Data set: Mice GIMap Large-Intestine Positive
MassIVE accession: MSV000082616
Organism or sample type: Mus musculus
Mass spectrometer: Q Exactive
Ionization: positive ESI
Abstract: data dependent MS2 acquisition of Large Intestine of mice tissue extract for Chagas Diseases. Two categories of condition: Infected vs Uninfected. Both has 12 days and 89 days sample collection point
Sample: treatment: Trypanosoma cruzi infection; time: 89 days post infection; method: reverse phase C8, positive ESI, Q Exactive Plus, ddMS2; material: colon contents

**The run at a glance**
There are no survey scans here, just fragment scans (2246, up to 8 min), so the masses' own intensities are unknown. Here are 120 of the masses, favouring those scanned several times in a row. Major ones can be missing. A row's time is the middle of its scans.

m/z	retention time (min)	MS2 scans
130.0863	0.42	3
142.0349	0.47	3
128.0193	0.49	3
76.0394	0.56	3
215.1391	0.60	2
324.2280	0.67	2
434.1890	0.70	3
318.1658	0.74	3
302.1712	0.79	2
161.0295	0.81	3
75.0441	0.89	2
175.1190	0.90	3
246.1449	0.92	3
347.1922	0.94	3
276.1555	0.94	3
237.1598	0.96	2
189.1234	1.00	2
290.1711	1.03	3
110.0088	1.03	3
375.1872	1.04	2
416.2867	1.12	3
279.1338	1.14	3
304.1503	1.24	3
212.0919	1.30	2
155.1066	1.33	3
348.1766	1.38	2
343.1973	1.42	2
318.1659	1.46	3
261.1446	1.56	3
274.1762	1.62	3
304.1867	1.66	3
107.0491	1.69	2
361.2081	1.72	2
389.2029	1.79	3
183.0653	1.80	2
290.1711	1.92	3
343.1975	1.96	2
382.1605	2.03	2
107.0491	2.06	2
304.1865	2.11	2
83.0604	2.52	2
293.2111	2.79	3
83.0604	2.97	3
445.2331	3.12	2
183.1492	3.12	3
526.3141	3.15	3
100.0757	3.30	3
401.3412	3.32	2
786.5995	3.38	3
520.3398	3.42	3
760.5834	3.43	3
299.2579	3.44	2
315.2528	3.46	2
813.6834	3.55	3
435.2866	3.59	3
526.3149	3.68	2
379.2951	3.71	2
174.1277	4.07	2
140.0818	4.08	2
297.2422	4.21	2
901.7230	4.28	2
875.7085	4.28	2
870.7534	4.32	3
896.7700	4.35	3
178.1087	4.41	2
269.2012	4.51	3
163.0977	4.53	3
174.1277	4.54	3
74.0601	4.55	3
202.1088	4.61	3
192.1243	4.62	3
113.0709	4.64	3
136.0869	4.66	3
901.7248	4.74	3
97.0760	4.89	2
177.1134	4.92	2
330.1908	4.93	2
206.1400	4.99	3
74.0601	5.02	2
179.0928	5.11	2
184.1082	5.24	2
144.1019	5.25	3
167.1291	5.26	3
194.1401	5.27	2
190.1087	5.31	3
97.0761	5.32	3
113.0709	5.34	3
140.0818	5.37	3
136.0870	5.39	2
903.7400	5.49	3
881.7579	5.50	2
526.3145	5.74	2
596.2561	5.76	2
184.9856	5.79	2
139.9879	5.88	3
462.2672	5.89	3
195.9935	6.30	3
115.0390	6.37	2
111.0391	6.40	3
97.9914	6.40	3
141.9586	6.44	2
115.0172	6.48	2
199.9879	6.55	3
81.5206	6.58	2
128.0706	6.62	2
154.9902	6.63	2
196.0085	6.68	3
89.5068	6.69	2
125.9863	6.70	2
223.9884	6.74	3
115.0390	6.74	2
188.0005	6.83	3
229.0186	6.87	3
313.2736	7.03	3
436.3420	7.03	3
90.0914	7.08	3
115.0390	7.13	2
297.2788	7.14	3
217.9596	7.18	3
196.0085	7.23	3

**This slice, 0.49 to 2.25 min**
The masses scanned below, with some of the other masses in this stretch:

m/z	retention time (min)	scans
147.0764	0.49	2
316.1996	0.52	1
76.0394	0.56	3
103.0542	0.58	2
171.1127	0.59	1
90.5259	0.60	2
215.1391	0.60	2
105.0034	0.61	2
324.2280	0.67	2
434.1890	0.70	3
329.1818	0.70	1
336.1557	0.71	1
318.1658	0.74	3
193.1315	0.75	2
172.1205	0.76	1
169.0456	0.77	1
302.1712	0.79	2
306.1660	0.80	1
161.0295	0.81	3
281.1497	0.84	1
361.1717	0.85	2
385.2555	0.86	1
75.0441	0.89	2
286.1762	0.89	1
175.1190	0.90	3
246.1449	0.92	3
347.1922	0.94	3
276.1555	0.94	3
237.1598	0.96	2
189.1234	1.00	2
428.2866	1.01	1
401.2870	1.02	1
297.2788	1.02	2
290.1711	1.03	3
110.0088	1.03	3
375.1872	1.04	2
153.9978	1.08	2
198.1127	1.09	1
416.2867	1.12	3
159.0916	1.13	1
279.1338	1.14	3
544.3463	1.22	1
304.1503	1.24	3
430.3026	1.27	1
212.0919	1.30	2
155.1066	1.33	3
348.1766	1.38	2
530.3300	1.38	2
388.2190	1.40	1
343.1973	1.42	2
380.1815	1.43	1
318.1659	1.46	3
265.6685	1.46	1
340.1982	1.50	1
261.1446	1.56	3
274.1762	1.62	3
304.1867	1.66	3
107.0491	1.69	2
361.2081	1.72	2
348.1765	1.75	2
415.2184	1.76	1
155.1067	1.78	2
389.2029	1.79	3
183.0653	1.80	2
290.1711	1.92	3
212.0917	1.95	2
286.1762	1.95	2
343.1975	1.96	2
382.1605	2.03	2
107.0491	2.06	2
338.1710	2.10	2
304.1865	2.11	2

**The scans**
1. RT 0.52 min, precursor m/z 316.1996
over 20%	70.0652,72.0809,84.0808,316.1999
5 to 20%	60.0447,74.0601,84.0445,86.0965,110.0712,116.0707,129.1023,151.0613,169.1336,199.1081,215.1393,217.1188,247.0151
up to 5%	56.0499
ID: C16H27N3NaO2+; most likely C16H27N3O2 as [M+Na]+. No structure assigned. Another ion of the same compound would help confirm this.
Peak assignments:
- 56.0499 C3H6N+
- 60.0447 C2H6NO+
- 70.0652 C4H8N+
- 72.0809 C4H10N+
- 74.0601 C3H8NO+
- 84.0445 C4H6NO+
- 84.0808 C5H10N+
- 86.0965 C5H12N+
- 110.0712 C5H8N3+
- 116.0707 C5H10NO2+
- 129.1023 C6H13N2O+
- 169.1336 C9H17N2O+
- 215.1393 C11H18N3Na+•
- 316.1999 C16H27N3NaO2+ (precursor)

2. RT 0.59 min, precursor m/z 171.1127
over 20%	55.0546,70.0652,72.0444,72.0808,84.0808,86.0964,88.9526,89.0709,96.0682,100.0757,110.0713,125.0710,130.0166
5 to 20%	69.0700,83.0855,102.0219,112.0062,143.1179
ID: C8H15N2O2+; most likely C8H14N2O2 as [M+H]+. No structure assigned.
Peak assignments:
- 55.0546 C4H7+
- 69.0700 C5H9+
- 70.0652 C4H8N+
- 72.0444 C3H6NO+ (C5H9NO lost)
- 72.0808 C4H10N+ (C4H5NO2 lost)
- 83.0855 C6H11+ (C2H4N2O2 lost)
- 84.0808 C5H10N+ (C3H5NO2 lost)
- 86.0964 C5H12N+ (C3H3NO2 lost)
- 89.0709 C3H9N2O+ (C5H6O lost)
- 100.0757 C5H10NO+ (C3H5NO lost)
- 125.0710 C6H9N2O+ (C2H6O lost)
- 143.1179 C7H15N2O+ (CO lost)
Ranked candidates for C8H14N2O2 [M+H]+:
- 2-methyl-5-propan-2-yl-2,5-dihydropyrazine-3,6-diol, CC1N=C(O)C(C(C)C)N=C1O 0.12
- 1,6,6-trimethyl-1,3-diazepane-2,4-dione, CN1CC(C)(C)CC(=O)NC1=O 0.06
- not listed 0.82

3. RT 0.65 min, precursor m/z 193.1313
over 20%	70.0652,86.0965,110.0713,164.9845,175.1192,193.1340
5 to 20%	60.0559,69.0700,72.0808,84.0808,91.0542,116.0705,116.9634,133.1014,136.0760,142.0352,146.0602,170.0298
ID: The ion is C11H17N2O+.
Peak assignments:
- 69.0700 C5H9+
- 70.0652 C4H8N+
- 72.0808 C4H10N+
- 84.0808 C5H10N+
- 86.0965 C5H12N+
- 91.0542 C7H7+
- 133.1014 C10H13+ (CH4N2O lost)
- 136.0760 C8H10NO+ (C3H7N lost)
- 193.1340 C11H17N2O+ (precursor)

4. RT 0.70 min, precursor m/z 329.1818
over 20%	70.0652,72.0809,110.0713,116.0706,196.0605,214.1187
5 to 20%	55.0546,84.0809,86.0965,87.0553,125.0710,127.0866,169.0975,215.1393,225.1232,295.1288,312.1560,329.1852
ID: The ion is C14H25N4O5+.
Peak assignments:
- 55.0546 C4H7+
- 70.0652 C4H8N+
- 72.0809 C4H10N+
- 84.0809 C5H10N+
- 86.0965 C5H12N+
- 87.0553 C3H7N2O+
- 110.0713 C5H8N3+
- 116.0706 C5H10NO2+
- 125.0710 C6H9N2O+
- 127.0866 C6H11N2O+
- 169.0975 C8H13N2O2+
- 196.0605 C9H10NO4+
- 214.1187 C9H16N3O3+
- 215.1393 C10H19N2O3+
- 225.1232 C11H17N2O3+
- 312.1560 C14H22N3O5+ (NH3 lost)
- 329.1852 C14H25N4O5+ (precursor)

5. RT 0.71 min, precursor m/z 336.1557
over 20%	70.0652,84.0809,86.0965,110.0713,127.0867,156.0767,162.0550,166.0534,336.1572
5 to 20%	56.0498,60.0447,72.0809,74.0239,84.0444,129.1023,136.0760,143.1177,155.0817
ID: [M+H]+ of C16H21N3O5; a weak lead is Gly-Pro-Tyr, NCC(=O)N1CCCC1C(=O)NC(Cc1ccc(O)cc1)C(=O)O or something close to it.
Peak assignments:
- 56.0498 C3H6N+
- 60.0447 C2H6NO+
- 70.0652 C4H8N+
- 72.0809 C4H10N+
- 74.0239 C2H4NO2+
- 84.0444 C4H6NO+
- 84.0809 C5H10N+
- 86.0965 C5H12N+
- 110.0713 C5H8N3+
- 127.0867 C6H11N2O+
- 129.1023 C6H13N2O+
- 136.0760 C8H10NO+
- 143.1177 C7H15N2O+
- 155.0817 C7H11N2O2+
- 156.0767 C6H10N3O2+
- 162.0550 C9H8NO2+
- 166.0534 C11H6N2+•
- 336.1572 C16H22N3O5+ (precursor)

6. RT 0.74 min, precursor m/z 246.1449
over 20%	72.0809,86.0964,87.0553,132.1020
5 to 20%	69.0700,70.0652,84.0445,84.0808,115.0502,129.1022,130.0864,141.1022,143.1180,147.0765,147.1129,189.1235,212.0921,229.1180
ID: [M+H]+ of C10H19N3O4; a weak lead is Gly-Gly-Leu, CC(C)CC(NC(=O)CNC(=O)CN)C(=O)O or something close to it. Class: Carboxylic acids and derivatives.
Peak assignments:
- 69.0700 C5H9+
- 70.0652 C4H8N+
- 72.0809 C4H10N+
- 84.0445 C4H6NO+
- 84.0808 C5H10N+
- 86.0964 C5H12N+
- 87.0553 C3H7N2O+
- 115.0502 C4H7N2O2+
- 129.1022 C6H13N2O+
- 130.0864 C6H12NO2+
- 132.1020 C6H14NO2+
- 141.1022 C7H13N2O+
- 143.1180 C7H15N2O+
- 147.0765 C5H11N2O3+ (C5H9NO lost)
- 147.1129 C6H15N2O2+ (C4H5NO2 lost)
- 189.1235 C8H17N2O3+ (C2H3NO lost)
- 229.1180 C10H17N2O4+ (NH3 lost)

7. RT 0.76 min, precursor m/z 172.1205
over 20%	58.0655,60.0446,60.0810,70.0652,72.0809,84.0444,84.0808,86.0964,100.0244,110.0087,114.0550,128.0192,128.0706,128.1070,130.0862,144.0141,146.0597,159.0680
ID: Fragments with one fitting formula: 130.0862 C6H12NO2+, 128.1070 C7H14NO+, 128.0706 C6H10NO2+, 114.0550 C5H8NO2+.

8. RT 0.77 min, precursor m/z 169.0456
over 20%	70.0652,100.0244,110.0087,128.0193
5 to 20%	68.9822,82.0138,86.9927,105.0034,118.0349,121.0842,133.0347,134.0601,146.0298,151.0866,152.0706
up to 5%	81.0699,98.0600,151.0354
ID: No annotation.

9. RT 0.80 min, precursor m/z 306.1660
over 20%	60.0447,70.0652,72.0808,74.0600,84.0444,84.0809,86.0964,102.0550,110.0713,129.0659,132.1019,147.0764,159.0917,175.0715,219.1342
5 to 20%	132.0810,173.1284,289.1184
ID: C12H24N3O6+; most likely C12H23N3O6 as [M+H]+. No structure assigned. Class: Polypeptides.
Peak assignments:
- 60.0447 C2H6NO+
- 70.0652 C4H8N+
- 72.0808 C4H10N+
- 74.0600 C3H8NO+
- 84.0444 C4H6NO+
- 84.0809 C5H10N+
- 86.0964 C5H12N+
- 102.0550 C4H8NO2+
- 110.0713 C5H8N3+
- 129.0659 C5H9N2O2+
- 132.0810 C9H10N+
- 132.1019 C6H14NO2+
- 147.0764 C5H11N2O3+
- 159.0917 C10H11N2+
- 173.1284 C8H17N2O2+
- 175.0715 C6H11N2O4+
- 219.1342 C9H19N2O4+ (C3H5NO2 lost)
Ranked candidates for C12H23N3O6 [M+H]+:
- Ser-Ser-Leu, CC(C)CC(NC(=O)C(CO)NC(=O)C(N)CO)C(=O)O 0.49
- Ser-Ser-Ile, CCC(C)C(NC(=O)C(CO)NC(=O)C(N)CO)C(=O)O 0.10
- not listed 0.41

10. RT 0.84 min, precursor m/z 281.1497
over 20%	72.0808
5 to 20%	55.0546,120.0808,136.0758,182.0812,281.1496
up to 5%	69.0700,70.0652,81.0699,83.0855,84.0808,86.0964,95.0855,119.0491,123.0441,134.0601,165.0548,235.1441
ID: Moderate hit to Val-Tyr, CC(C)C(N)C(=O)NC(Cc1ccc(O)cc1)C(=O)O; C14H20N2O4 as [M+H]+. The formula is firmer than the structure. Compound class: Organic acids and derivatives / Carboxylic acids and derivatives.
Peak assignments:
- 55.0546 C4H7+
- 72.0808 C4H10N+
- 119.0491 C8H7O+
- 123.0441 C7H7O2+
- 136.0758 C8H10NO+
- 165.0548 C9H9O3+
- 182.0812 C9H12NO3+ (C5H9NO lost)
- 235.1441 C13H19N2O2+ (CH2O2 lost)
- 281.1496 C14H21N2O4+ (precursor)

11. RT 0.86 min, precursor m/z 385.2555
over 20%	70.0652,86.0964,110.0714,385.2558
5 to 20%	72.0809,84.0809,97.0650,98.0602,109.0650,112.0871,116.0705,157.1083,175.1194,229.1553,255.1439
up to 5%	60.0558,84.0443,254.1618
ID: C17H33N6O4+; most likely C17H32N6O4 as [M+H]+. No structure assigned. Class: Polypeptides.
Peak assignments:
- 70.0652 C4H8N+
- 72.0809 C4H10N+
- 84.0443 C4H6NO+
- 84.0809 C5H10N+
- 86.0964 C5H12N+
- 97.0650 C6H9O+
- 98.0602 C5H8NO+
- 109.0650 C7H9O+
- 110.0714 C5H8N3+
- 112.0871 C5H10N3+
- 116.0705 C5H10NO2+
- 157.1083 C6H13N4O+
- 175.1194 C6H15N4O2+
- 229.1553 C11H21N2O3+
- 254.1618 C11H20N5O2+
- 385.2558 C17H33N6O4+ (precursor)
Ranked candidates for C17H32N6O4 [M+H]+:
- leucylprolylarginine, CC(C)CC(N)C(=O)N1CCCC1C(=O)NC(CCCN=C(N)N)C(=O)O 0.18
- Ile-Pro-Arg, CCC(C)C(N)C(=O)N1CCCC1C(=O)NC(CCCN=C(N)N)C(=O)O 0.12
- not listed 0.70

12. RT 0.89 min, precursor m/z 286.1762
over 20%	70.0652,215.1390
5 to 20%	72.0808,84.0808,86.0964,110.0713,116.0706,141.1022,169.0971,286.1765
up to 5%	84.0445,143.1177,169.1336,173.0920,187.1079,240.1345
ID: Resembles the [M+H]+ spectrum of alanylprolyllysine (CC(N)C(=O)N1CCCC1C(=O)NC(CCCCN)C(=O)O, m/z 315.2027); the precursor differs by -CH3N. (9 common, 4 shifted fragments) Likely C13H23N3O4, observed as [M+H]+. The scaffold is a hypothesis.
Peak assignments:
- 70.0652 C4H8N+
- 72.0808 C4H10N+
- 84.0808 C5H10N+
- 116.0706 C5H10NO2+
- 141.1022 C7H13N2O+
- 169.0971 C8H13N2O2+
- 187.1079 C8H15N2O3+ (C5H9NO lost)
- 215.1390 C10H19N2O3+ (C3H5NO lost)
- 286.1765 C13H24N3O4+ (precursor)

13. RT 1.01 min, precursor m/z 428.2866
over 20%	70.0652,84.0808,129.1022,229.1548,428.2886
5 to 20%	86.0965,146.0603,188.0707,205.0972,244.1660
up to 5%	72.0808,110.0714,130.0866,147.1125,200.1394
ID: C20H38N5O5+; most likely C20H37N5O5 as [M+H]+. No structure assigned.
Peak assignments:
- 70.0652 C4H8N+
- 84.0808 C5H10N+
- 86.0965 C5H12N+
- 110.0714 C5H8N3+
- 129.1022 C6H13N2O+
- 146.0603 C9H8NO+
- 188.0707 C11H10NO2+
- 200.1394 C9H18N3O2+
- 205.0972 C11H13N2O2+
- 229.1548 C11H21N2O3+
- 244.1660 C11H22N3O3+
- 428.2886 C20H38N5O5+ (precursor)

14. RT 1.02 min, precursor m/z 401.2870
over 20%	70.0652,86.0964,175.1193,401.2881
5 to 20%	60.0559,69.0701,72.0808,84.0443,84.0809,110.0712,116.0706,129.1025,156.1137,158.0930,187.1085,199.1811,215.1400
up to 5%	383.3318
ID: C18H36N6O4, [M+H]+: leucylisoleucylarginine or an isomer (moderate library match). CCC(C)C(NC(=O)C(N)CC(C)C)C(=O)NC(CCCN=C(N)N)C(=O)O The isomer leucylleucylarginine (CC(C)CC(N)C(=O)NC(CC(C)C)C(=O)NC(CCCN=C(N)N)C(=O)O) fits about as well.
Peak assignments:
- 69.0701 C5H9+
- 70.0652 C4H8N+
- 72.0808 C4H10N+
- 84.0443 C4H6NO+
- 84.0809 C5H10N+
- 86.0964 C5H12N+
- 110.0712 C5H8N3+
- 116.0706 C5H10NO2+
- 129.1025 C6H13N2O+
- 156.1137 C7H14N3O+
- 158.0930 C6H12N3O2+
- 175.1193 C6H15N4O2+
- 187.1085 C8H15N2O3+
- 199.1811 C11H23N2O+
- 401.2881 C18H37N6O4+ (precursor)

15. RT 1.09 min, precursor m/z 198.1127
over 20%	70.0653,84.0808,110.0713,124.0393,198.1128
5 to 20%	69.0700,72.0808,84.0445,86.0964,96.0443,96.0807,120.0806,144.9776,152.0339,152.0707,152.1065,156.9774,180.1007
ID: Tentative composition C10H16NO3+.
Peak assignments:
- 69.0700 C5H9+
- 70.0653 C4H8N+
- 72.0808 C4H10N+
- 84.0445 C4H6NO+
- 84.0808 C5H10N+
- 86.0964 C5H12N+
- 96.0443 C5H6NO+
- 96.0807 C6H10N+
- 120.0806 C8H10N+ (C2H6O3 lost)
- 124.0393 C6H6NO2+ (C4H10O lost)
- 152.0707 C8H10NO2+ (C2H6O lost)
- 152.1065 C9H14NO+ (CH2O2 lost)
- 198.1128 C10H16NO3+ (precursor)

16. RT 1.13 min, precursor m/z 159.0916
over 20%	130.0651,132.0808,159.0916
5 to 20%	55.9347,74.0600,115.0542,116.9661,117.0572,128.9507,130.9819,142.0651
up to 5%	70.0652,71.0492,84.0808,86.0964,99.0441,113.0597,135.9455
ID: The ion is C10H11N2+. Possibly formed in the source.
Peak assignments:
- 115.0542 C9H7+ (CH4N2 lost)
- 117.0572 C8H7N+•
- 130.0651 C9H8N+ (CH3N lost)
- 132.0808 C9H10N+ (HCN lost)
- 142.0651 C10H8N+ (NH3 lost)
- 159.0916 C10H11N2+ (precursor)

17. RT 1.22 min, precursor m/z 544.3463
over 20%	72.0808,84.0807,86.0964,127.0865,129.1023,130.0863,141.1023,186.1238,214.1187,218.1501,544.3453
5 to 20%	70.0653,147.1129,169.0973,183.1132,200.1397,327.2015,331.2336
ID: C24H46N7O7+; most likely C24H45N7O7 as [M+H]+. No structure assigned. Class: Carboxylic acids and derivatives.
Peak assignments:
- 70.0653 C4H8N+
- 72.0808 C4H10N+
- 84.0807 C5H10N+
- 86.0964 C5H12N+
- 127.0865 C6H11N2O+
- 129.1023 C6H13N2O+
- 130.0863 C6H12NO2+
- 141.1023 C7H13N2O+
- 147.1129 C6H15N2O2+
- 169.0973 C8H13N2O2+
- 183.1132 C9H15N2O2+
- 186.1238 C8H16N3O2+
- 200.1397 C9H18N3O2+
- 214.1187 C9H16N3O3+
- 218.1501 C9H20N3O3+
- 327.2015 C13H25N7O3+•
- 331.2336 C15H31N4O4+
- 544.3453 C24H46N7O7+ (precursor)
Ranked candidates for C24H45N7O7 [M+H]+:
- CCC(C)C(NC(=O)C(NC(=O)C(N)CC(N)=O)C(C)C)C(=O)NC(C)C(=O)NC(CCCCN)C(=O)O (in silico) 0.11
- not listed 0.89

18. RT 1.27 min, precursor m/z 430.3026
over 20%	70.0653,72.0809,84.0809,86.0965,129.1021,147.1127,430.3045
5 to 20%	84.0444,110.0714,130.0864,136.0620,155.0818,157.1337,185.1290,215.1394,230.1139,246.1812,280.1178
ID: [M+H]+ of C20H39N5O5; a weak lead is CCC(C)C(N)C(=O)NC(C(=O)NC(C)C(=O)NC(CCCCN)C(=O)O)C(C)C or something close to it. Class: Polypeptides.
Peak assignments:
- 70.0653 C4H8N+
- 72.0809 C4H10N+
- 84.0444 C4H6NO+
- 84.0809 C5H10N+
- 86.0965 C5H12N+
- 110.0714 C5H8N3+
- 129.1021 C6H13N2O+
- 130.0864 C6H12NO2+
- 136.0620 C5H6N5+
- 147.1127 C6H15N2O2+
- 155.0818 C7H11N2O2+
- 157.1337 C8H17N2O+
- 185.1290 C9H17N2O2+
- 215.1394 C10H19N2O3+
- 230.1139 C9H16N3O4+
- 246.1812 C11H24N3O3+
- 430.3045 C20H40N5O5+ (precursor)

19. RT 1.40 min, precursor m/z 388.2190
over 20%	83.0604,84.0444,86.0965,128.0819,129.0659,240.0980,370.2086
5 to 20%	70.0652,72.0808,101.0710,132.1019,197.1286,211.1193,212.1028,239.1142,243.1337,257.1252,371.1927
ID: C16H30N5O6+; most likely C16H29N5O6 as [M+H]+. No structure assigned.
Peak assignments:
- 70.0652 C4H8N+
- 72.0808 C4H10N+
- 83.0604 C4H7N2+
- 84.0444 C4H6NO+
- 86.0965 C5H12N+
- 101.0710 C4H9N2O+
- 128.0819 C5H10N3O+
- 129.0659 C5H9N2O2+
- 132.1019 C6H14NO2+
- 197.1286 C10H17N2O2+
- 211.1193 C9H15N4O2+
- 212.1028 C9H14N3O3+
- 239.1142 C10H15N4O3+
- 240.0980 C10H14N3O4+
- 243.1337 C11H19N2O4+
- 257.1252 C10H17N4O4+
- 370.2086 C16H28N5O5+ (H2O lost)
- 371.1927 C16H27N4O6+ (NH3 lost)
Ranked candidates for C16H29N5O6 [M+H]+:
- Gln-Gln-Leu, CC(C)CC(NC(=O)C(CCC(N)=O)NC(=O)C(N)CCC(N)=O)C(=O)O 0.28
- Gln-Gln-Ile, CCC(C)C(NC(=O)C(CCC(N)=O)NC(=O)C(N)CCC(N)=O)C(=O)O 0.15
- not listed 0.57

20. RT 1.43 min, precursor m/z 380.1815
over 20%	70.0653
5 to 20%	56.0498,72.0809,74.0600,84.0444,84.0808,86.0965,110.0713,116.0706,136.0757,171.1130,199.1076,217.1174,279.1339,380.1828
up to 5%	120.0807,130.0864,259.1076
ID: C18H26N3O6+; most likely C18H25N3O6 as [M+H]+. No structure assigned.
Peak assignments:
- 56.0498 C3H6N+
- 70.0653 C4H8N+
- 72.0809 C4H10N+
- 74.0600 C3H8NO+
- 84.0444 C4H6NO+
- 84.0808 C5H10N+
- 86.0965 C5H12N+
- 110.0713 C5H8N3+
- 116.0706 C5H10NO2+
- 136.0757 C8H10NO+
- 171.1130 C8H15N2O2+
- 199.1076 C9H15N2O3+
- 279.1339 C14H19N2O4+
- 380.1828 C18H26N3O6+ (precursor)
Ranked candidates for C18H25N3O6 [M+H]+:
- Tyr-Pro-Thr, CC(O)C(NC(=O)C1CCCN1C(=O)C(N)Cc1ccc(O)cc1)C(=O)O 0.49
- Thr-Pro-Tyr, CC(O)C(N)C(=O)N1CCCC1C(=O)NC(Cc1ccc(O)cc1)C(=O)O 0.04
- not listed 0.47

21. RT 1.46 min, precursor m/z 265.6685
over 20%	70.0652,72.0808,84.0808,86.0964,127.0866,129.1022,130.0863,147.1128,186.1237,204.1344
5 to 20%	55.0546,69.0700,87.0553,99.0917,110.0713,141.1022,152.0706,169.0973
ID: Fragments with one fitting formula: 55.0546 C4H7+.

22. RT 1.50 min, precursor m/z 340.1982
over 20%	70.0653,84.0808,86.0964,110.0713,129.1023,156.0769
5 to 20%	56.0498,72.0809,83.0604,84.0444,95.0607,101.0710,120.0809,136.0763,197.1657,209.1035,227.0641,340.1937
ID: C15H26N5O4+; most likely C15H25N5O4 as [M+H]+. No structure assigned.
Peak assignments:
- 56.0498 C3H6N+
- 70.0653 C4H8N+
- 72.0809 C4H10N+
- 83.0604 C4H7N2+
- 84.0444 C4H6NO+
- 84.0808 C5H10N+
- 86.0964 C5H12N+
- 95.0607 C5H7N2+
- 101.0710 C4H9N2O+
- 110.0713 C5H8N3+
- 120.0809 C8H10N+
- 129.1023 C6H13N2O+
- 136.0763 C8H10NO+
- 156.0769 C6H10N3O2+
- 197.1657 C11H21N2O+
- 209.1035 C9H13N4O2+
Ranked candidates for C15H25N5O4 [M+H]+:
- CCC(C)C(NC(=O)C(Cc1cnc[nH]1)NC(=O)C(C)N)C(=O)O 0.11
- not listed 0.89

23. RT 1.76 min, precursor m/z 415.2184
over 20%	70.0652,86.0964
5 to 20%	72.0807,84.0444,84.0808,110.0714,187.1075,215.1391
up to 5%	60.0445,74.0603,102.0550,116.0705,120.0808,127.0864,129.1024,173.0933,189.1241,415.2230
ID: C18H31N4O7+; most likely C18H30N4O7 as [M+H]+. No structure assigned.
Peak assignments:
- 70.0652 C4H8N+
- 72.0807 C4H10N+
- 84.0444 C4H6NO+
- 84.0808 C5H10N+
- 86.0964 C5H12N+
- 102.0550 C4H8NO2+
- 110.0714 C5H8N3+
- 116.0705 C5H10NO2+
- 187.1075 C8H15N2O3+
- 215.1391 C10H19N2O3+
- 415.2230 C18H31N4O7+ (precursor)

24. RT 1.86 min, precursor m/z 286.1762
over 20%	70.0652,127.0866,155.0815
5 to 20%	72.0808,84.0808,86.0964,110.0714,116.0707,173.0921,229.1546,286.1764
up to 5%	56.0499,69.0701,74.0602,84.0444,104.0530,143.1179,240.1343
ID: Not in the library, but it fragments like diprotin A (CCC(C)C(N)C(=O)N1CCCC1C(=O)NC(C(=O)O)C(C)CC) offset by -56.0626 = -C4H8. 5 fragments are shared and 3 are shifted. That gives C13H23N3O4 ([M+H]+). The link is tentative.
Peak assignments:
- 70.0652 C4H8N+
- 72.0808 C4H10N+
- 84.0444 C4H6NO+
- 84.0808 C5H10N+
- 86.0964 C5H12N+
- 116.0707 C5H10NO2+
- 127.0866 C6H11N2O+
- 155.0815 C7H11N2O2+
- 173.0921 C7H13N2O3+
- 229.1546 C11H21N2O3+ (C2H3NO lost)
- 286.1764 C13H24N3O4+ (precursor)

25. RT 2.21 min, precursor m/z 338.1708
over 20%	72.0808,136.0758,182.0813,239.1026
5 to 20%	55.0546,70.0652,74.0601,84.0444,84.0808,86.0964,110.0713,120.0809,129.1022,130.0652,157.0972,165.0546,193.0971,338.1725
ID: C16H24N3O5+; most likely C16H23N3O5 as [M+H]+. No structure assigned.
Peak assignments:
- 55.0546 C4H7+
- 70.0652 C4H8N+
- 72.0808 C4H10N+
- 74.0601 C3H8NO+
- 84.0444 C4H6NO+
- 84.0808 C5H10N+
- 86.0964 C5H12N+
- 110.0713 C5H8N3+
- 120.0809 C8H10N+
- 129.1022 C6H13N2O+
- 130.0652 C9H8N+
- 136.0758 C8H10NO+
- 157.0972 C7H13N2O2+
- 165.0546 C9H9O3+
- 182.0813 C9H12NO3+
- 193.0971 C10H13N2O2+
- 239.1026 C11H15N2O4+ (C5H9NO lost)
- 338.1725 C16H24N3O5+ (precursor)
Ranked candidates for C16H23N3O5 [M+H]+:
- Val-Gly-Tyr, CC(C)C(N)C(=O)NCC(=O)NC(Cc1ccc(O)cc1)C(=O)O 0.47
- Gly-Val-Tyr, CC(C)C(NC(=O)CN)C(=O)NC(Cc1ccc(O)cc1)C(=O)O 0.07
- not listed 0.46

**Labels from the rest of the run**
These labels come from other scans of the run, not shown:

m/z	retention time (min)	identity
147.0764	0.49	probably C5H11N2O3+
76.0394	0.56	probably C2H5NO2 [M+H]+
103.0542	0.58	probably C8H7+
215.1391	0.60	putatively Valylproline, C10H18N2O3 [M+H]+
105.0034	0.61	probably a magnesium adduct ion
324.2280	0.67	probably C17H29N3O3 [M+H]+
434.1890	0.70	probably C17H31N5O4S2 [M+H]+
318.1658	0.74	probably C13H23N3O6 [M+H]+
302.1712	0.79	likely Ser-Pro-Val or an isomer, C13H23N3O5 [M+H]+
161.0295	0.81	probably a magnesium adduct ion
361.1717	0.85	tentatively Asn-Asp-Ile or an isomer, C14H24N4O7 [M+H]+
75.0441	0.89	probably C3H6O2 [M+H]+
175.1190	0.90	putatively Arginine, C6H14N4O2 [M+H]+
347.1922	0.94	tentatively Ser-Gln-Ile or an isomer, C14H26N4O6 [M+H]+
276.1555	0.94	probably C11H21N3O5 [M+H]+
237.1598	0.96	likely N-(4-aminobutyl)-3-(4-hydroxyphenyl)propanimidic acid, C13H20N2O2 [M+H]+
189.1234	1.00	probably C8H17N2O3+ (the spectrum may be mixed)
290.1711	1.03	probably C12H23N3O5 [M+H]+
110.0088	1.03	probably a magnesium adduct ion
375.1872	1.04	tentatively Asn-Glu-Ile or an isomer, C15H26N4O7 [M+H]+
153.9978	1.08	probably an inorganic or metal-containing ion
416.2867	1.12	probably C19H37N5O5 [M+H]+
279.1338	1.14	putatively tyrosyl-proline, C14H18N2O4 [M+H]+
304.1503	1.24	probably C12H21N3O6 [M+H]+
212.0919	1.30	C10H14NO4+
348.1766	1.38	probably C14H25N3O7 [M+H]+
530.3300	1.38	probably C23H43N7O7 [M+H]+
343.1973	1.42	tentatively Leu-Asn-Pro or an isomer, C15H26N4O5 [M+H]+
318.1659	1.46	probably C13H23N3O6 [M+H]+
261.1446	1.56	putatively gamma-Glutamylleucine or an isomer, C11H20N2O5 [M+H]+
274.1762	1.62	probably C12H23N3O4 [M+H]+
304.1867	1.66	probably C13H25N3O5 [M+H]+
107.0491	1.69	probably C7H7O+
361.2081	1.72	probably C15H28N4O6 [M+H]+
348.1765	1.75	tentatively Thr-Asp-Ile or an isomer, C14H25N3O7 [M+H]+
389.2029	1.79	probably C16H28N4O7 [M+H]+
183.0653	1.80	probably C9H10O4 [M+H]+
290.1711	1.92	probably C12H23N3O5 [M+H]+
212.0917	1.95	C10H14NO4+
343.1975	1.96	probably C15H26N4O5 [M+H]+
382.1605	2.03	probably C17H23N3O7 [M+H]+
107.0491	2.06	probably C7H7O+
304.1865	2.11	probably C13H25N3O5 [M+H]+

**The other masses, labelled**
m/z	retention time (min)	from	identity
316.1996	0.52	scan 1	probably C16H27N3O2 [M+Na]+
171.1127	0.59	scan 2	probably C8H14N2O2 [M+H]+
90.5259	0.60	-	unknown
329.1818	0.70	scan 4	C14H25N4O5+
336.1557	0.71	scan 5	tentatively Gly-Pro-Tyr or an isomer, C16H21N3O5 [M+H]+
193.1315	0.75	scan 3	C11H17N2O+
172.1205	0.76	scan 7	unknown
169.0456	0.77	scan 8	unknown
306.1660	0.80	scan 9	probably C12H23N3O6 [M+H]+
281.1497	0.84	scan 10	tentatively Val-Tyr or an isomer, C14H20N2O4 [M+H]+
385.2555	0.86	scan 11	probably C17H32N6O4 [M+H]+
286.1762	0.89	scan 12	probably C13H23N3O4 [M+H]+
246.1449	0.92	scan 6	tentatively Gly-Gly-Leu or an isomer, C10H19N3O4 [M+H]+
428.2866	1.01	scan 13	probably C20H37N5O5 [M+H]+
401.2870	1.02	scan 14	tentatively leucylisoleucylarginine or an isomer, C18H36N6O4 [M+H]+
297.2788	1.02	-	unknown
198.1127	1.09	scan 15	tentatively C10H16NO3+
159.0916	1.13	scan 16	C10H11N2+
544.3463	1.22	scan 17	probably C24H45N7O7 [M+H]+
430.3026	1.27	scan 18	tentatively CCC(C)C(N)C(=O)NC(C(=O)NC(C)C(=O)NC(CCCCN)C(=O)O)C(C)C or an isomer, C20H39N5O5 [M+H]+
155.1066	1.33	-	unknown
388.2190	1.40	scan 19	probably C16H29N5O6 [M+H]+
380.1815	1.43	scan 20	probably C18H25N3O6 [M+H]+
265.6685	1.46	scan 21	unknown
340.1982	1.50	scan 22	probably C15H25N5O4 [M+H]+
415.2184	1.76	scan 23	probably C18H30N4O7 [M+H]+
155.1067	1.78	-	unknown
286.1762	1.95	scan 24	probably C13H23N3O4 [M+H]+
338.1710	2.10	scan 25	probably C16H23N3O5 [M+H]+